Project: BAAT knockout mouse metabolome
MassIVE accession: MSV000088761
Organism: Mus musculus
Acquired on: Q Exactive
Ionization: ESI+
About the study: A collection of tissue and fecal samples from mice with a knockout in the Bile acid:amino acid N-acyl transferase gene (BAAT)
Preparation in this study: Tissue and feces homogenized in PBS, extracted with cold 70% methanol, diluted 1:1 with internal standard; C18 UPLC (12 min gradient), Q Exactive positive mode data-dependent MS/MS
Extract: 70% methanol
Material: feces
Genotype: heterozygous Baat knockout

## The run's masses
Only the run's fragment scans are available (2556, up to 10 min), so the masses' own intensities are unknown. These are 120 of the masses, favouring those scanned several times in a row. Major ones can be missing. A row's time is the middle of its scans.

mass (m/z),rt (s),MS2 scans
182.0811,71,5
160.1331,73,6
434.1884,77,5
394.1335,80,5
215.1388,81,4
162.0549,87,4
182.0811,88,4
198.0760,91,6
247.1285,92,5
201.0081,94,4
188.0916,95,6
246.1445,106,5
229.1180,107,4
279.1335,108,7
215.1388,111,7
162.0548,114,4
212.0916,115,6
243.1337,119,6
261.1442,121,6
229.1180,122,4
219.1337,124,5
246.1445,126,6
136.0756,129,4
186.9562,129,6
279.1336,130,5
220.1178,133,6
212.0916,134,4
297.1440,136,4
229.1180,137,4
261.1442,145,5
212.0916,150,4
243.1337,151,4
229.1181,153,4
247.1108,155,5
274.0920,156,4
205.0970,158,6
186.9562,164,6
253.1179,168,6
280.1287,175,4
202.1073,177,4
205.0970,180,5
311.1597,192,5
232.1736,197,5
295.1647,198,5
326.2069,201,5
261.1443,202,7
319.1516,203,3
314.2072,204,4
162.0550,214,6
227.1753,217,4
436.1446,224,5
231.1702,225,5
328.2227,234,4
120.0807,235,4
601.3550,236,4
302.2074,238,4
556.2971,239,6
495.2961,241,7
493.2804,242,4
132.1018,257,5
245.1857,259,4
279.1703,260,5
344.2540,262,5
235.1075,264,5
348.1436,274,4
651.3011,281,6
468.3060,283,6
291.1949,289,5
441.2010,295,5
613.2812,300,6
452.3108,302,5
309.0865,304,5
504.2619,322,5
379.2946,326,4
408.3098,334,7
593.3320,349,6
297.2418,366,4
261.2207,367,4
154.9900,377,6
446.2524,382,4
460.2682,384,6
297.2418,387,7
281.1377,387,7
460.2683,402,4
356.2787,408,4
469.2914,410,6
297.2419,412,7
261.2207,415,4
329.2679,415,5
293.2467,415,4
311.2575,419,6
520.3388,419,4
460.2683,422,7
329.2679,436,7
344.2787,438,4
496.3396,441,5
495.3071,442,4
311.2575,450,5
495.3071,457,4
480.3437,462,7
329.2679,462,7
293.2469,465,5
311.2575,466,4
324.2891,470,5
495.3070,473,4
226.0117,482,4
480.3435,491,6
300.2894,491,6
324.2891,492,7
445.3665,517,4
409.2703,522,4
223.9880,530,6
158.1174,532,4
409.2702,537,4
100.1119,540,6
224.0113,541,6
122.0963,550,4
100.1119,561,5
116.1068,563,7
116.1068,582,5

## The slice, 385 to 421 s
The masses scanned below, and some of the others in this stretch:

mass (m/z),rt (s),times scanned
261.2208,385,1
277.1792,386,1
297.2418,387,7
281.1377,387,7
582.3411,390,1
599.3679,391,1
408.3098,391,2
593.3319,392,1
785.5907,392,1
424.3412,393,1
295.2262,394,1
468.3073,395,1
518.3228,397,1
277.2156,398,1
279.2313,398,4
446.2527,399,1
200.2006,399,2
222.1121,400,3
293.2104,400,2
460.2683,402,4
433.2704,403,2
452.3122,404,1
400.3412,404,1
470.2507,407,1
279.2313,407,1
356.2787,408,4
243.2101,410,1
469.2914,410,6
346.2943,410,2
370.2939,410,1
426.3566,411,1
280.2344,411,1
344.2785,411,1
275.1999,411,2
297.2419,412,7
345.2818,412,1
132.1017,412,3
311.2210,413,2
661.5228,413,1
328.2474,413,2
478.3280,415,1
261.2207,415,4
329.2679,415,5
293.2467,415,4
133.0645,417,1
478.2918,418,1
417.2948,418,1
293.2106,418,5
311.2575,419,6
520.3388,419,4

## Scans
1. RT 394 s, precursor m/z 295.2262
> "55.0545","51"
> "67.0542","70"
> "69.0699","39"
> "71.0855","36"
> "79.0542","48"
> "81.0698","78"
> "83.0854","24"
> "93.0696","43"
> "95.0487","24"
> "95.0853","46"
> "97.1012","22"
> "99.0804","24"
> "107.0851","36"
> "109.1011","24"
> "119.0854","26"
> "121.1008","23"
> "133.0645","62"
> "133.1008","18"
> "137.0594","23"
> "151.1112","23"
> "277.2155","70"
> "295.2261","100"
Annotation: The ion is C18H31O3+. (p = 1.00).
Assigned peaks:
- 55.0545: C4H7+
- 67.0542: C5H7+
- 69.0699: C5H9+
- 71.0855: C5H11+
- 79.0542: C6H7+
- 81.0698: C6H9+
- 83.0854: C6H11+
- 93.0696: C7H9+
- 95.0487: C6H7O+
- 95.0853: C7H11+
- 97.1012: C7H13+
- 99.0804: C6H11O+
- 107.0851: C8H11+
- 109.1011: C8H13+
- 119.0854: C9H11+
- 121.1008: C9H13+
- 133.0645: C9H9O+
- 133.1008: C10H13+
- 137.0594: C8H9O2+
- 151.1112: C10H15O+
- 277.2155: C18H29O2+
- 295.2261: C18H31O3+ precursor

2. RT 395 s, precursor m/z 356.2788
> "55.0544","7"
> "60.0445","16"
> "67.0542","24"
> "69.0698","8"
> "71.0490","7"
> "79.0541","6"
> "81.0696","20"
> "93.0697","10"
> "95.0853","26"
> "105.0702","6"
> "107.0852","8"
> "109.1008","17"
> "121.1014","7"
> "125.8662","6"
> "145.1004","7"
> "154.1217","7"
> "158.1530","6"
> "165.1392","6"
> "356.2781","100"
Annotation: The ion is C20H38NO4+. (p = 1.00).
Assigned peaks:
- 55.0544: C4H7+
- 60.0445: C2H6NO+
- 67.0542: C5H7+
- 69.0698: C5H9+
- 71.0490: C4H7O+
- 79.0541: C6H7+
- 81.0696: C6H9+
- 93.0697: C7H9+
- 95.0853: C7H11+
- 105.0702: C8H9+
- 107.0852: C8H11+
- 109.1008: C8H13+
- 121.1014: C9H13+
- 145.1004: C11H13+
- 154.1217: C9H16NO+
- 158.1530: C9H20NO+
- 356.2781: C20H38NO4+ precursor

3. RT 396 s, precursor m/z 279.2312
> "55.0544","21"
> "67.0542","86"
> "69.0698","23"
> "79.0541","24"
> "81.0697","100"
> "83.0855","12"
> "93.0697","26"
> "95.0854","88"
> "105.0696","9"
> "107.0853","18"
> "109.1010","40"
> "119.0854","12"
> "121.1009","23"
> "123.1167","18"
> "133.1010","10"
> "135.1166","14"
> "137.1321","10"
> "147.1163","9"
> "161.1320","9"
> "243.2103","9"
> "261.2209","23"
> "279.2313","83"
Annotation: The ion is C18H31O2+. (p = 1.00). Class: Fatty Acyls.
Assigned peaks:
- 55.0544: C4H7+
- 67.0542: C5H7+
- 69.0698: C5H9+
- 79.0541: C6H7+
- 81.0697: C6H9+
- 83.0855: C6H11+
- 93.0697: C7H9+
- 95.0854: C7H11+
- 105.0696: C8H9+
- 107.0853: C8H11+
- 109.1010: C8H13+
- 119.0854: C9H11+
- 121.1009: C9H13+
- 123.1167: C9H15+
- 133.1010: C10H13+
- 135.1166: C10H15+
- 137.1321: C10H17+
- 147.1163: C11H15+
- 161.1320: C12H17+
- 243.2103: C18H27+
- 261.2209: C18H29O+
- 279.2313: C18H31O2+ precursor

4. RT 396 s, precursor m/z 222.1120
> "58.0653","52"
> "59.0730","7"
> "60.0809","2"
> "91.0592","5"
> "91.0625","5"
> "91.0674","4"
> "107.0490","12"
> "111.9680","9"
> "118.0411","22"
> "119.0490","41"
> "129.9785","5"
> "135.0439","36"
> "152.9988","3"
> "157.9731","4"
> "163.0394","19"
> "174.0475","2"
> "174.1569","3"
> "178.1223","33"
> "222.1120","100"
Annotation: The ion is C12H16NO3+. (p = 1.00).
Assigned peaks:
- 58.0653: C3H8N+
- 60.0809: C3H10N+
- 107.0490: C7H7O+
- 118.0411: C8H6O+•
- 119.0490: C8H7O+
- 135.0439: C8H7O2+
- 163.0394: C9H7O3+
- 178.1223: C11H16NO+
- 222.1120: C12H16NO3+ precursor

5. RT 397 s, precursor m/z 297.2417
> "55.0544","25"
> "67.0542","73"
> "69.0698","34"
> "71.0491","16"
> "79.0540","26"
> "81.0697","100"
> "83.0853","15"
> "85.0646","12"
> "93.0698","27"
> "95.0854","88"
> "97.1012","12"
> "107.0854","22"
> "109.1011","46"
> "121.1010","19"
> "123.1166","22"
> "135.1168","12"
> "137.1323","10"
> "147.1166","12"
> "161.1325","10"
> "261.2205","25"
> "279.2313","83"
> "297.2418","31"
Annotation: The ion is C18H33O3+. (p = 1.00).
Assigned peaks:
- 55.0544: C4H7+
- 67.0542: C5H7+
- 69.0698: C5H9+
- 71.0491: C4H7O+
- 79.0540: C6H7+
- 81.0697: C6H9+
- 83.0853: C6H11+
- 85.0646: C5H9O+
- 93.0698: C7H9+
- 95.0854: C7H11+
- 97.1012: C7H13+
- 107.0854: C8H11+
- 109.1011: C8H13+
- 121.1010: C9H13+
- 123.1166: C9H15+
- 135.1168: C10H15+
- 137.1323: C10H17+
- 147.1166: C11H15+
- 161.1325: C12H17+
- 261.2205: C18H29O+
- 279.2313: C18H31O2+
- 297.2418: C18H33O3+ precursor

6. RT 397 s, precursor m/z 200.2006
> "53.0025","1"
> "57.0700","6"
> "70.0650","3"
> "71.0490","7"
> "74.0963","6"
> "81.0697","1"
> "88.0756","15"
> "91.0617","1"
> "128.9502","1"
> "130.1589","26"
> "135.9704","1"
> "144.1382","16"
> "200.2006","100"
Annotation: Ion C12H26NO+, likely [M+H]+ of C12H25NO; structure open. (p = 0.99).
Structure candidates for C12H25NO [M+H]+, most likely first:
- 0.47 N,N-dibutylbutanamide, CCCCN(CCCC)C(=O)CCC
- 0.53 other
Assigned peaks:
- 57.0700: C4H9+
- 70.0650: C4H8N+
- 71.0490: C4H7O+
- 74.0963: C4H12N+
- 81.0697: C6H9+
- 88.0756: C4H10NO+
- 130.1589: C8H20N+
- 144.1382: C8H18NO+
- 200.2006: C12H26NO+ precursor

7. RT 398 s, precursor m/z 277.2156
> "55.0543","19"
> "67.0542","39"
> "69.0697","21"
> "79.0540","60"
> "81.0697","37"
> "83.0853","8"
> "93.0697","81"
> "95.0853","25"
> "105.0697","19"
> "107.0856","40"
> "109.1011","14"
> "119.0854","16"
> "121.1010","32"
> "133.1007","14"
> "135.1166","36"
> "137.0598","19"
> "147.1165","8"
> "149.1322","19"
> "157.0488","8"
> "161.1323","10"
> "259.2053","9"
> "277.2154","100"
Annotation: The ion is C18H29O2+. (p = 1.00).
Assigned peaks:
- 55.0543: C4H7+
- 67.0542: C5H7+
- 69.0697: C5H9+
- 79.0540: C6H7+
- 81.0697: C6H9+
- 83.0853: C6H11+
- 93.0697: C7H9+
- 95.0853: C7H11+
- 105.0697: C8H9+
- 107.0856: C8H11+
- 109.1011: C8H13+
- 119.0854: C9H11+
- 121.1010: C9H13+
- 133.1007: C10H13+
- 135.1166: C10H15+
- 137.0598: C8H9O2+
- 147.1165: C11H15+
- 149.1322: C11H17+
- 161.1323: C12H17+
- 259.2053: C18H27O+
- 277.2154: C18H29O2+ precursor

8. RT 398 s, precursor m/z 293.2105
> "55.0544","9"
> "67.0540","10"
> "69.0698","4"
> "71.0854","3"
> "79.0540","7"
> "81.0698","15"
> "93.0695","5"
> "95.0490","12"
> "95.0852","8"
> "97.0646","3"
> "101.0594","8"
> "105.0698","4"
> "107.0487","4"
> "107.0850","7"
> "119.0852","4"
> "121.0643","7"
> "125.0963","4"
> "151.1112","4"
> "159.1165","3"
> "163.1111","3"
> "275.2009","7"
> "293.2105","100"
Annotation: The ion is C18H29O3+. (p = 1.00). Class: Fatty Acyls.
Assigned peaks:
- 55.0544: C4H7+
- 67.0540: C5H7+
- 69.0698: C5H9+
- 71.0854: C5H11+
- 79.0540: C6H7+
- 81.0698: C6H9+
- 93.0695: C7H9+
- 95.0490: C6H7O+
- 95.0852: C7H11+
- 97.0646: C6H9O+
- 101.0594: C5H9O2+
- 105.0698: C8H9+
- 107.0487: C7H7O+
- 107.0850: C8H11+
- 119.0852: C9H11+
- 121.0643: C8H9O+
- 125.0963: C8H13O+
- 151.1112: C10H15O+
- 159.1165: C12H15+
- 163.1111: C11H15O+
- 275.2009: C18H27O2+
- 293.2105: C18H29O3+ precursor

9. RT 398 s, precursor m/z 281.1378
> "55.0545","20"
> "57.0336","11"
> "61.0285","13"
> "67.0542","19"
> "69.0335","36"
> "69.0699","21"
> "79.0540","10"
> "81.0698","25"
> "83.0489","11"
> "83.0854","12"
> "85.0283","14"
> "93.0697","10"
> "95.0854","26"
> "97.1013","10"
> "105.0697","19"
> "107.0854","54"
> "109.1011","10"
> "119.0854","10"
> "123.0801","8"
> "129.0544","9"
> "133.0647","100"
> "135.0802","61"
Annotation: The ion is C15H21O5+. (p = 0.98).
Assigned peaks:
- 55.0545: C4H7+
- 57.0336: C3H5O+
- 61.0285: C2H5O2+
- 67.0542: C5H7+
- 69.0335: C4H5O+
- 69.0699: C5H9+
- 79.0540: C6H7+
- 81.0698: C6H9+
- 83.0489: C5H7O+
- 83.0854: C6H11+
- 85.0283: C4H5O2+
- 93.0697: C7H9+
- 95.0854: C7H11+
- 97.1013: C7H13+
- 105.0697: C8H9+
- 107.0854: C8H11+
- 109.1011: C8H13+
- 119.0854: C9H11+
- 123.0801: C8H11O+
- 129.0544: C6H9O3+
- 133.0647: C9H9O+
- 135.0802: C9H11O+

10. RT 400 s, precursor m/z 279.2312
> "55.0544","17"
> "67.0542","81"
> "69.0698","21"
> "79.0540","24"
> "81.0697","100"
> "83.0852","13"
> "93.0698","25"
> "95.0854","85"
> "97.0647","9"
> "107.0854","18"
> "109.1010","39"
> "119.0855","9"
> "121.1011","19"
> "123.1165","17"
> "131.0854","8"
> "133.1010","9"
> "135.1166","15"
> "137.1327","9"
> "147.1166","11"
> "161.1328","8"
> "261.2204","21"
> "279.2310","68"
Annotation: The ion is C18H31O2+. (p = 1.00). Class: Fatty Acyls.
Assigned peaks:
- 55.0544: C4H7+
- 67.0542: C5H7+
- 69.0698: C5H9+
- 79.0540: C6H7+
- 81.0697: C6H9+
- 83.0852: C6H11+
- 93.0698: C7H9+
- 95.0854: C7H11+
- 97.0647: C6H9O+
- 107.0854: C8H11+
- 109.1010: C8H13+
- 119.0855: C9H11+
- 121.1011: C9H13+
- 123.1165: C9H15+
- 131.0854: C10H11+
- 133.1010: C10H13+
- 135.1166: C10H15+
- 137.1327: C10H17+
- 147.1166: C11H15+
- 161.1328: C12H17+
- 261.2204: C18H29O+
- 279.2310: C18H31O2+ precursor

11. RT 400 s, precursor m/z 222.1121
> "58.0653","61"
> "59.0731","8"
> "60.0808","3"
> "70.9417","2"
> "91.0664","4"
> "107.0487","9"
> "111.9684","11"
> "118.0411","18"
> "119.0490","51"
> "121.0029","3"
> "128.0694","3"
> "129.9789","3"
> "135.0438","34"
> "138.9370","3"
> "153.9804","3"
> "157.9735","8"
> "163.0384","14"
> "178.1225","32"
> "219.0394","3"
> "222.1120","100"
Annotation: The ion is C12H16NO3+. (p = 1.00).
Assigned peaks:
- 58.0653: C3H8N+
- 60.0808: C3H10N+
- 107.0487: C7H7O+
- 118.0411: C8H6O+•
- 119.0490: C8H7O+
- 135.0438: C8H7O2+
- 163.0384: C9H7O3+
- 178.1225: C11H16NO+
- 222.1120: C12H16NO3+ precursor

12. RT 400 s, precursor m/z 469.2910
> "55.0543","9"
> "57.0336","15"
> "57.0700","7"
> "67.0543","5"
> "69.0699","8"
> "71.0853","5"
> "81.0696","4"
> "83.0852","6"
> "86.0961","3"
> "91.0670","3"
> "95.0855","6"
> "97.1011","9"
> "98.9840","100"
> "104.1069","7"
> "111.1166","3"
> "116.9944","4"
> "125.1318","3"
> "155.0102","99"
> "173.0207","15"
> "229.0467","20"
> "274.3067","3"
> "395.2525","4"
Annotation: Lipid LPG O-16:1 (C22H45O8P, [M+H]+); chains and positions are not fixed. (p = 0.93).
Assigned peaks:
- 55.0543: C4H7+
- 57.0336: C3H5O+
- 57.0700: C4H9+
- 67.0543: C5H7+
- 69.0699: C5H9+
- 71.0853: C5H11+
- 83.0852: C6H11+
- 95.0855: C7H11+
- 97.1011: C7H13+
- 98.9840: H4O4P+
- 155.0102: C3H8O5P+
- 173.0207: C3H10O6P+
- 229.0467: C6H14O7P+

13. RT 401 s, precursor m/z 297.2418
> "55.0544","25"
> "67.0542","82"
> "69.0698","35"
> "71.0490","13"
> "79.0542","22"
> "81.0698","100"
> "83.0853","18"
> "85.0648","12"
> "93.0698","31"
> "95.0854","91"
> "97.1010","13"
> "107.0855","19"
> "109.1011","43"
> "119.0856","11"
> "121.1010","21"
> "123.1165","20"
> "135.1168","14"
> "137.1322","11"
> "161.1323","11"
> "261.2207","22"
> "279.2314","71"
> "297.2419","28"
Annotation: The ion is C18H33O3+. (p = 1.00).
Assigned peaks:
- 55.0544: C4H7+
- 67.0542: C5H7+
- 69.0698: C5H9+
- 71.0490: C4H7O+
- 79.0542: C6H7+
- 81.0698: C6H9+
- 83.0853: C6H11+
- 85.0648: C5H9O+
- 93.0698: C7H9+
- 95.0854: C7H11+
- 97.1010: C7H13+
- 107.0855: C8H11+
- 109.1011: C8H13+
- 119.0856: C9H11+
- 121.1010: C9H13+
- 123.1165: C9H15+
- 135.1168: C10H15+
- 137.1322: C10H17+
- 161.1323: C12H17+
- 261.2207: C18H29O+
- 279.2314: C18H31O2+
- 297.2419: C18H33O3+ precursor

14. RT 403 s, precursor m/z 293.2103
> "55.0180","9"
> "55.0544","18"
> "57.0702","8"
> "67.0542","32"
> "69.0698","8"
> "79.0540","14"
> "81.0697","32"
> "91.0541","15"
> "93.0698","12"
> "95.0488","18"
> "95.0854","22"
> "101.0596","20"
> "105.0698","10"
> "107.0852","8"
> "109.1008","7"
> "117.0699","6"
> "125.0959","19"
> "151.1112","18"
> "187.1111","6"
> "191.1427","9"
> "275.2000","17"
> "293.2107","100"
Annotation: The ion is C18H29O3+. (p = 1.00).
Assigned peaks:
- 55.0180: C3H3O+
- 55.0544: C4H7+
- 57.0702: C4H9+
- 67.0542: C5H7+
- 69.0698: C5H9+
- 79.0540: C6H7+
- 81.0697: C6H9+
- 91.0541: C7H7+
- 93.0698: C7H9+
- 95.0488: C6H7O+
- 95.0854: C7H11+
- 101.0596: C5H9O2+
- 105.0698: C8H9+
- 107.0852: C8H11+
- 109.1008: C8H13+
- 117.0699: C9H9+
- 125.0959: C8H13O+
- 151.1112: C10H15O+
- 191.1427: C13H19O+
- 275.2000: C18H27O2+
- 293.2107: C18H29O3+ precursor

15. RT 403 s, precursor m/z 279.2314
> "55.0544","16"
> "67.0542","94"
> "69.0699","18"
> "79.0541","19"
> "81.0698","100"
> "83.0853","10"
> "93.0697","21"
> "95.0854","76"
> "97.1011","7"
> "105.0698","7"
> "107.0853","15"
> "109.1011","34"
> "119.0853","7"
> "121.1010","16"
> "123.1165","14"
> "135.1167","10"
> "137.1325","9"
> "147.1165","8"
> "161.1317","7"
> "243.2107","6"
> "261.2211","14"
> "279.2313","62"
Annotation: The ion is C18H31O2+. (p = 1.00). Class: Fatty Acyls.
Assigned peaks:
- 55.0544: C4H7+
- 67.0542: C5H7+
- 69.0699: C5H9+
- 79.0541: C6H7+
- 81.0698: C6H9+
- 83.0853: C6H11+
- 93.0697: C7H9+
- 95.0854: C7H11+
- 97.1011: C7H13+
- 105.0698: C8H9+
- 107.0853: C8H11+
- 109.1011: C8H13+
- 119.0853: C9H11+
- 121.1010: C9H13+
- 123.1165: C9H15+
- 135.1167: C10H15+
- 137.1325: C10H17+
- 147.1165: C11H15+
- 161.1317: C12H17+
- 243.2107: C18H27+
- 261.2211: C18H29O+
- 279.2313: C18H31O2+ precursor

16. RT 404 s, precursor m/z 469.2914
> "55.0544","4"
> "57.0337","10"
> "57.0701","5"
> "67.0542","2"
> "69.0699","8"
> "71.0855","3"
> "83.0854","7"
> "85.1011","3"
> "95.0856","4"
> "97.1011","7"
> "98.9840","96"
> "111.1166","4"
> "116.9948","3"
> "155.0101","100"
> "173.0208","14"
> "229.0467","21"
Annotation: Lipid LPG O-16:1 (C22H45O8P, [M+H]+); chains and positions are not fixed. (p = 0.93).
Assigned peaks:
- 55.0544: C4H7+
- 57.0337: C3H5O+
- 57.0701: C4H9+
- 69.0699: C5H9+
- 83.0854: C6H11+
- 97.1011: C7H13+
- 98.9840: H4O4P+
- 155.0101: C3H8O5P+
- 173.0208: C3H10O6P+
- 229.0467: C6H14O7P+

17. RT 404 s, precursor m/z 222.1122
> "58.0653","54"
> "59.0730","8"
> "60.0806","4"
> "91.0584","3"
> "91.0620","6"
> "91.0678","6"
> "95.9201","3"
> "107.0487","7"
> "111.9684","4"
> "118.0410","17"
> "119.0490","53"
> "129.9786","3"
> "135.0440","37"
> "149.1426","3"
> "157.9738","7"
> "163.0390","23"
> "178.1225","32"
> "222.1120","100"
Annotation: The ion is C12H16NO3+. (p = 1.00).
Assigned peaks:
- 58.0653: C3H8N+
- 60.0806: C3H10N+
- 107.0487: C7H7O+
- 118.0410: C8H6O+•
- 119.0490: C8H7O+
- 135.0440: C8H7O2+
- 163.0390: C9H7O3+
- 178.1225: C11H16NO+
- 222.1120: C12H16NO3+ precursor

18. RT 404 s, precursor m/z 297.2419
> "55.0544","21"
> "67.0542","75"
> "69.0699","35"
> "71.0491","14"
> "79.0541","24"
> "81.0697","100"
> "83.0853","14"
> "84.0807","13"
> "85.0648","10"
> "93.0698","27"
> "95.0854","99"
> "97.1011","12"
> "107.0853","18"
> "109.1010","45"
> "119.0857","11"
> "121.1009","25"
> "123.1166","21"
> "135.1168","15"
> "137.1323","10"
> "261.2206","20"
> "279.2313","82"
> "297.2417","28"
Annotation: Lipid FA 18:2;O (C18H32O3, [M+H]+), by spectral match. The places of the oxygens and of any double bond are not determined.
Assigned peaks:
- 55.0544: C4H7+
- 67.0542: C5H7+
- 69.0699: C5H9+
- 71.0491: C4H7O+
- 79.0541: C6H7+
- 81.0697: C6H9+
- 83.0853: C6H11+
- 85.0648: C5H9O+
- 93.0698: C7H9+
- 95.0854: C7H11+
- 97.1011: C7H13+
- 107.0853: C8H11+
- 109.1010: C8H13+
- 119.0857: C9H11+
- 121.1009: C9H13+
- 123.1166: C9H15+
- 135.1168: C10H15+
- 137.1323: C10H17+
- 261.2206: C18H29O+
- 279.2313: C18H31O2+
- 297.2417: C18H33O3+ precursor

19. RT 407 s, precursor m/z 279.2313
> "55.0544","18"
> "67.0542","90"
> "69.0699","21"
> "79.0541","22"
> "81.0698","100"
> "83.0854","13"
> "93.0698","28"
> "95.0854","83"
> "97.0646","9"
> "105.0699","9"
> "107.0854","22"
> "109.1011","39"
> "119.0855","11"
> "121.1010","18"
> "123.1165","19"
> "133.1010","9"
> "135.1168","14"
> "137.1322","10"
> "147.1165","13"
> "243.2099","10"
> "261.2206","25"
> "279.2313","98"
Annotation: The ion is C18H31O2+. (p = 1.00).
Assigned peaks:
- 55.0544: C4H7+
- 67.0542: C5H7+
- 69.0699: C5H9+
- 79.0541: C6H7+
- 81.0698: C6H9+
- 83.0854: C6H11+
- 93.0698: C7H9+
- 95.0854: C7H11+
- 97.0646: C6H9O+
- 105.0699: C8H9+
- 107.0854: C8H11+
- 109.1011: C8H13+
- 119.0855: C9H11+
- 121.1010: C9H13+
- 123.1165: C9H15+
- 133.1010: C10H13+
- 135.1168: C10H15+
- 137.1322: C10H17+
- 147.1165: C11H15+
- 243.2099: C18H27+
- 261.2206: C18H29O+
- 279.2313: C18H31O2+ precursor

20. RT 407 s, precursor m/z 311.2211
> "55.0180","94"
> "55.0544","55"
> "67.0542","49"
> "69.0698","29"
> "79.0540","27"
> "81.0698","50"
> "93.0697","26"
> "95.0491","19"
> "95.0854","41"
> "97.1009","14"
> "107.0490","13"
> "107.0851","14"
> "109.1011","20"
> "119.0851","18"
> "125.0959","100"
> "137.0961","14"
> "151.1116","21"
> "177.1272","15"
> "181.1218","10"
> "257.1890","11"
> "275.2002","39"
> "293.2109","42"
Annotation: The ion is C18H31O4+. (p = 1.00).
Assigned peaks:
- 55.0180: C3H3O+
- 55.0544: C4H7+
- 67.0542: C5H7+
- 69.0698: C5H9+
- 79.0540: C6H7+
- 81.0698: C6H9+
- 93.0697: C7H9+
- 95.0491: C6H7O+
- 95.0854: C7H11+
- 97.1009: C7H13+
- 107.0490: C7H7O+
- 107.0851: C8H11+
- 109.1011: C8H13+
- 119.0851: C9H11+
- 125.0959: C8H13O+
- 137.0961: C9H13O+
- 151.1116: C10H15O+
- 177.1272: C12H17O+
- 181.1218: C11H17O2+
- 257.1890: C18H25O+
- 275.2002: C18H27O2+
- 293.2109: C18H29O3+

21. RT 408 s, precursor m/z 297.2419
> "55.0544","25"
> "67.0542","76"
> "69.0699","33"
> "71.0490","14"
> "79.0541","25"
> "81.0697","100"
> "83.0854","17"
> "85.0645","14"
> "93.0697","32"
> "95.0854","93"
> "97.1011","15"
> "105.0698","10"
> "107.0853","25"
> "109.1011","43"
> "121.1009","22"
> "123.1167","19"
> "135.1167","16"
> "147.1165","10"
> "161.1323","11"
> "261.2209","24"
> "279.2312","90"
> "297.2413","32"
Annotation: The ion is C18H33O3+. (p = 1.00).
Assigned peaks:
- 55.0544: C4H7+
- 67.0542: C5H7+
- 69.0699: C5H9+
- 71.0490: C4H7O+
- 79.0541: C6H7+
- 81.0697: C6H9+
- 83.0854: C6H11+
- 85.0645: C5H9O+
- 93.0697: C7H9+
- 95.0854: C7H11+
- 97.1011: C7H13+
- 105.0698: C8H9+
- 107.0853: C8H11+
- 109.1011: C8H13+
- 121.1009: C9H13+
- 123.1167: C9H15+
- 135.1167: C10H15+
- 147.1165: C11H15+
- 161.1323: C12H17+
- 261.2209: C18H29O+
- 279.2312: C18H31O2+
- 297.2413: C18H33O3+ precursor

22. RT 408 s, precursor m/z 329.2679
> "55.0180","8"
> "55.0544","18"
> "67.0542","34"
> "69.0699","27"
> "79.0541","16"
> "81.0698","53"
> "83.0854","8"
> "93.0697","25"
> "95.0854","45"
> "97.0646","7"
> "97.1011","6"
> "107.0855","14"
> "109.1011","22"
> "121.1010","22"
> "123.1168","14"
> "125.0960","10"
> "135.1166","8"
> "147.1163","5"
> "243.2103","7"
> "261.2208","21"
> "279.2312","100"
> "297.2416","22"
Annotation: Level 3: related to FA 18:1;O2, with +CH2 (+14.0157 Da). That gives C19H36O4 ([M+H]+). Probably one more CH2 (methylated form or homolog); the site is not known. Treat the relationship as a lead only.
Assigned peaks:
- 55.0544: C4H7+
- 67.0542: C5H7+
- 69.0699: C5H9+
- 79.0541: C6H7+
- 81.0698: C6H9+
- 83.0854: C6H11+
- 93.0697: C7H9+
- 95.0854: C7H11+
- 97.0646: C6H9O+
- 97.1011: C7H13+
- 107.0855: C8H11+
- 109.1011: C8H13+
- 121.1010: C9H13+
- 123.1168: C9H15+
- 125.0960: C8H13O+
- 135.1166: C10H15+
- 147.1163: C11H15+
- 261.2208: C18H29O+
- 279.2312: C18H31O2+

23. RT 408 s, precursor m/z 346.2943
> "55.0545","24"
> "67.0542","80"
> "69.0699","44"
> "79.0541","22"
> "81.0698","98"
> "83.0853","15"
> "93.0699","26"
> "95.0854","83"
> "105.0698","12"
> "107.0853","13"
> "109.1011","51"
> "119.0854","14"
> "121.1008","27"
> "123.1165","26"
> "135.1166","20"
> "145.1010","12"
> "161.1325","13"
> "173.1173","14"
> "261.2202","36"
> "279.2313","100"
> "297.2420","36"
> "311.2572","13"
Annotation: Appears at about the same time as scan 22, and together they fit one molecule, C19H36O4, as [M+H]+ there and [M+NH4]+ here. That would make the ion C19H40NO4+.
Assigned peaks:
- 55.0545: C4H7+
- 67.0542: C5H7+
- 69.0699: C5H9+
- 79.0541: C6H7+
- 81.0698: C6H9+
- 83.0853: C6H11+
- 93.0699: C7H9+
- 95.0854: C7H11+
- 105.0698: C8H9+
- 107.0853: C8H11+
- 109.1011: C8H13+
- 119.0854: C9H11+
- 121.1008: C9H13+
- 123.1165: C9H15+
- 135.1166: C10H15+
- 145.1010: C11H13+
- 161.1325: C12H17+
- 173.1173: C9H17O3+
- 261.2202: C18H29O+
- 279.2313: C18H31O2+
- 297.2420: C18H33O3+
- 311.2572: C19H35O3+

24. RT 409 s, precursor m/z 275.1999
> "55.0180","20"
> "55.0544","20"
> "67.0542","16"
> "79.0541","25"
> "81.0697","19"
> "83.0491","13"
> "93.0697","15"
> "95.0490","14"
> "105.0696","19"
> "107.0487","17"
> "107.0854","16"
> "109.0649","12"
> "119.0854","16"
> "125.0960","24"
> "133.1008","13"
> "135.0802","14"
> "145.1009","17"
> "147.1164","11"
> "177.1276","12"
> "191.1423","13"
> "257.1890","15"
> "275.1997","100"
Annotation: The ion is C18H27O2+. (p = 1.00).
Assigned peaks:
- 55.0180: C3H3O+
- 55.0544: C4H7+
- 67.0542: C5H7+
- 79.0541: C6H7+
- 81.0697: C6H9+
- 83.0491: C5H7O+
- 93.0697: C7H9+
- 95.0490: C6H7O+
- 105.0696: C8H9+
- 107.0487: C7H7O+
- 107.0854: C8H11+
- 109.0649: C7H9O+
- 119.0854: C9H11+
- 125.0960: C8H13O+
- 133.1008: C10H13+
- 135.0802: C9H11O+
- 145.1009: C11H13+
- 147.1164: C11H15+
- 177.1276: C12H17O+
- 191.1423: C13H19O+
- 257.1890: C18H25O+
- 275.1997: C18H27O2+ precursor

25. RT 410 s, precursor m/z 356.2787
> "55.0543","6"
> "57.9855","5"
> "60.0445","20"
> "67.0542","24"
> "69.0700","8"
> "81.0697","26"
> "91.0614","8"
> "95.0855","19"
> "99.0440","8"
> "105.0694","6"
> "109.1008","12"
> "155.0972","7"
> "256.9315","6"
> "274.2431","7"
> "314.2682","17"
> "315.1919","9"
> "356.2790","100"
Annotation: The ion is C20H38NO4+. (p = 1.00).
Assigned peaks:
- 55.0543: C4H7+
- 60.0445: C2H6NO+
- 67.0542: C5H7+
- 69.0700: C5H9+
- 81.0697: C6H9+
- 95.0855: C7H11+
- 99.0440: C5H7O2+
- 105.0694: C8H9+
- 109.1008: C8H13+
- 314.2682: C18H36NO3+
- 356.2790: C20H38NO4+ precursor

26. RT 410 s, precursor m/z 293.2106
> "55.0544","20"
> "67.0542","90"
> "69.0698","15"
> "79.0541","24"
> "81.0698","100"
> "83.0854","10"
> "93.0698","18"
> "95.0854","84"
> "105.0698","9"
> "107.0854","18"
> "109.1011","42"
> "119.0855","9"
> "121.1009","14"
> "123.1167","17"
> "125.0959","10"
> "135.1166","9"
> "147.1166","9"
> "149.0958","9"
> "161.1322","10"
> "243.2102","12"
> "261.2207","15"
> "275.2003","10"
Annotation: The ion is C18H29O3+. (p = 1.00).
Assigned peaks:
- 55.0544: C4H7+
- 67.0542: C5H7+
- 69.0698: C5H9+
- 79.0541: C6H7+
- 81.0698: C6H9+
- 83.0854: C6H11+
- 93.0698: C7H9+
- 95.0854: C7H11+
- 105.0698: C8H9+
- 107.0854: C8H11+
- 109.1011: C8H13+
- 119.0855: C9H11+
- 121.1009: C9H13+
- 123.1167: C9H15+
- 125.0959: C8H13O+
- 135.1166: C10H15+
- 147.1166: C11H15+
- 149.0958: C10H13O+
- 161.1322: C12H17+
- 275.2003: C18H27O2+

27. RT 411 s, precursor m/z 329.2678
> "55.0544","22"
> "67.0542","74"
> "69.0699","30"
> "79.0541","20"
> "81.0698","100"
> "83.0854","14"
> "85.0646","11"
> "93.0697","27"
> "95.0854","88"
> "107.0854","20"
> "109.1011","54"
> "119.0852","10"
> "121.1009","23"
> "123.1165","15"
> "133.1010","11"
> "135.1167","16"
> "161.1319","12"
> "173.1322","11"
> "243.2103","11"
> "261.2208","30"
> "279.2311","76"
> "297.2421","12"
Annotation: The ion is C19H37O4+. (p = 1.00).
Assigned peaks:
- 55.0544: C4H7+
- 67.0542: C5H7+
- 69.0699: C5H9+
- 79.0541: C6H7+
- 81.0698: C6H9+
- 83.0854: C6H11+
- 85.0646: C5H9O+
- 93.0697: C7H9+
- 95.0854: C7H11+
- 107.0854: C8H11+
- 109.1011: C8H13+
- 119.0852: C9H11+
- 121.1009: C9H13+
- 123.1165: C9H15+
- 133.1010: C10H13+
- 135.1167: C10H15+
- 161.1319: C12H17+
- 173.1322: C13H17+
- 243.2103: C18H27+
- 261.2208: C18H29O+
- 279.2311: C18H31O2+
- 297.2421: C18H33O3+

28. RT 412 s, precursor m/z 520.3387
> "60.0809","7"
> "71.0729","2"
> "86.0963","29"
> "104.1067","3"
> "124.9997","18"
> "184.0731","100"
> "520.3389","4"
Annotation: Fragments are those of a lysophosphatidylcholine. Mass fits LPC 18:2, C26H50NO7P, as [M+H]+. Double-bond position and branching are not determined.
Assigned peaks:
- 60.0809: C3H10N+
- 86.0963: C5H12N+
- 124.9997: C2H6O4P+
- 184.0731: C5H15NO4P+
- 520.3389: C26H51NO7P+ precursor

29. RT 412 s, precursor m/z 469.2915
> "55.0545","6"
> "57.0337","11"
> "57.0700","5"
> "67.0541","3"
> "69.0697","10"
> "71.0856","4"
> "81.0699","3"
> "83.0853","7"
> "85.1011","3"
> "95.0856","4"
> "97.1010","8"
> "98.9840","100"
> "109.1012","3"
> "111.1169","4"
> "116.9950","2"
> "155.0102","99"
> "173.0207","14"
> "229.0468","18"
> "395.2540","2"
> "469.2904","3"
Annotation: Lipid LPG O-16:1 (C22H45O8P, [M+H]+); chains and positions are not fixed. (p = 0.93).
Assigned peaks:
- 55.0545: C4H7+
- 57.0337: C3H5O+
- 57.0700: C4H9+
- 69.0697: C5H9+
- 83.0853: C6H11+
- 97.1010: C7H13+
- 98.9840: H4O4P+
- 111.1169: C8H15+
- 155.0102: C3H8O5P+
- 173.0207: C3H10O6P+
- 229.0468: C6H14O7P+
- 469.2904: C22H46O8P+ precursor

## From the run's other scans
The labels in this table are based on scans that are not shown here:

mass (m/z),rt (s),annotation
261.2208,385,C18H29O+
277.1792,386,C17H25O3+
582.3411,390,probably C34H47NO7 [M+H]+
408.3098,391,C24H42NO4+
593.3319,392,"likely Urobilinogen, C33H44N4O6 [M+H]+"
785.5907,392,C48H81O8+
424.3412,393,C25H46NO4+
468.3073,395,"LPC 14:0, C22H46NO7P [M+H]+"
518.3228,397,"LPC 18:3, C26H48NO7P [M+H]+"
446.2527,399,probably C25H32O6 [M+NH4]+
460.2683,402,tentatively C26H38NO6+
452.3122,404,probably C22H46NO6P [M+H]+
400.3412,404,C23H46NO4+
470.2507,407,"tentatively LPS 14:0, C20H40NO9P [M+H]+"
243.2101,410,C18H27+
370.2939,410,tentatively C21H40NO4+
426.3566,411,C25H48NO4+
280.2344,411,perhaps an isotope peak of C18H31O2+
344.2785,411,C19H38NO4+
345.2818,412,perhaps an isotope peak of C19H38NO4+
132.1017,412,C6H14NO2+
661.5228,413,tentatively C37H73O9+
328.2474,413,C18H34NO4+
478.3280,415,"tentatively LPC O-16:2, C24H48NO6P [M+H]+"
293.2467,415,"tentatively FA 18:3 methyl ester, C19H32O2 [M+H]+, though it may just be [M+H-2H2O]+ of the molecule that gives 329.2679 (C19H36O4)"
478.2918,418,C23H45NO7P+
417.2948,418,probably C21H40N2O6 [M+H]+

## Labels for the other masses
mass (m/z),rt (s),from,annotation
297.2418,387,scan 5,C18H33O3+
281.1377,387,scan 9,C15H21O5+
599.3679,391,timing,probably [M+NH4]+ of the molecule that gives 582.3411 (C34H47NO7)
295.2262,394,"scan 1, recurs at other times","C18H31O3+ (perhaps background, or a peak's tail)"
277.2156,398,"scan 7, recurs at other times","C18H29O2+ (perhaps background, or a peak's tail)"
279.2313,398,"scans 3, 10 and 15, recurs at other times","C18H31O2+ (perhaps background, or a peak's tail)"
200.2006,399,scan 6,probably C12H25NO [M+H]+
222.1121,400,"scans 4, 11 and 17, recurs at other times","C12H16NO3+ (perhaps background, or a peak's tail)"
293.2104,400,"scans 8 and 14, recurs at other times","C18H29O3+ (perhaps background, or a peak's tail)"
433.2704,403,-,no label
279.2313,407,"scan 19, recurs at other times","C18H31O2+ (perhaps background, or a peak's tail)"
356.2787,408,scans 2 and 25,C20H38NO4+
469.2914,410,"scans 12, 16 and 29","LPG O-16:1, C22H45O8P [M+H]+"
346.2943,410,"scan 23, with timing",probably [M+NH4]+ of the molecule that gives 329.2679 (C19H36O4)
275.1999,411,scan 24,C18H27O2+
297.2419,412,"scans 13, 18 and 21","putatively FA 18:2;O, C18H32O3 [M+H]+"
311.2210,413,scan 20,C18H31O4+
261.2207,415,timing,probably [M+H-2H2O]+ of the molecule that gives 297.2419 (putatively FA 18:2;O)
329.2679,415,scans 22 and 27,probably C19H36O4 [M+H]+
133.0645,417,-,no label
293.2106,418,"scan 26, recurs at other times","C18H29O3+ (perhaps background, or a peak's tail)"
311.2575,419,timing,probably [M+H-H2O]+ of the molecule that gives 329.2679 (C19H36O4)
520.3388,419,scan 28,"LPC 18:2, C26H50NO7P [M+H]+"

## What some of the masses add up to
- At 390 s, 2 masses probably come from one molecule, C34H47NO7: 582.3411 [M+H]+ and 599.3679 [M+NH4]+.
- At 412 s, 2 masses probably come from one molecule, putatively FA 18:2;O (C18H32O3): 297.2419 [M+H]+ and 261.2207 [M+H-2H2O]+.
- At 415 s, 3 masses probably come from one molecule, C19H36O4: 329.2679 [M+H]+, 346.2943 [M+NH4]+ and 311.2575 [M+H-H2O]+.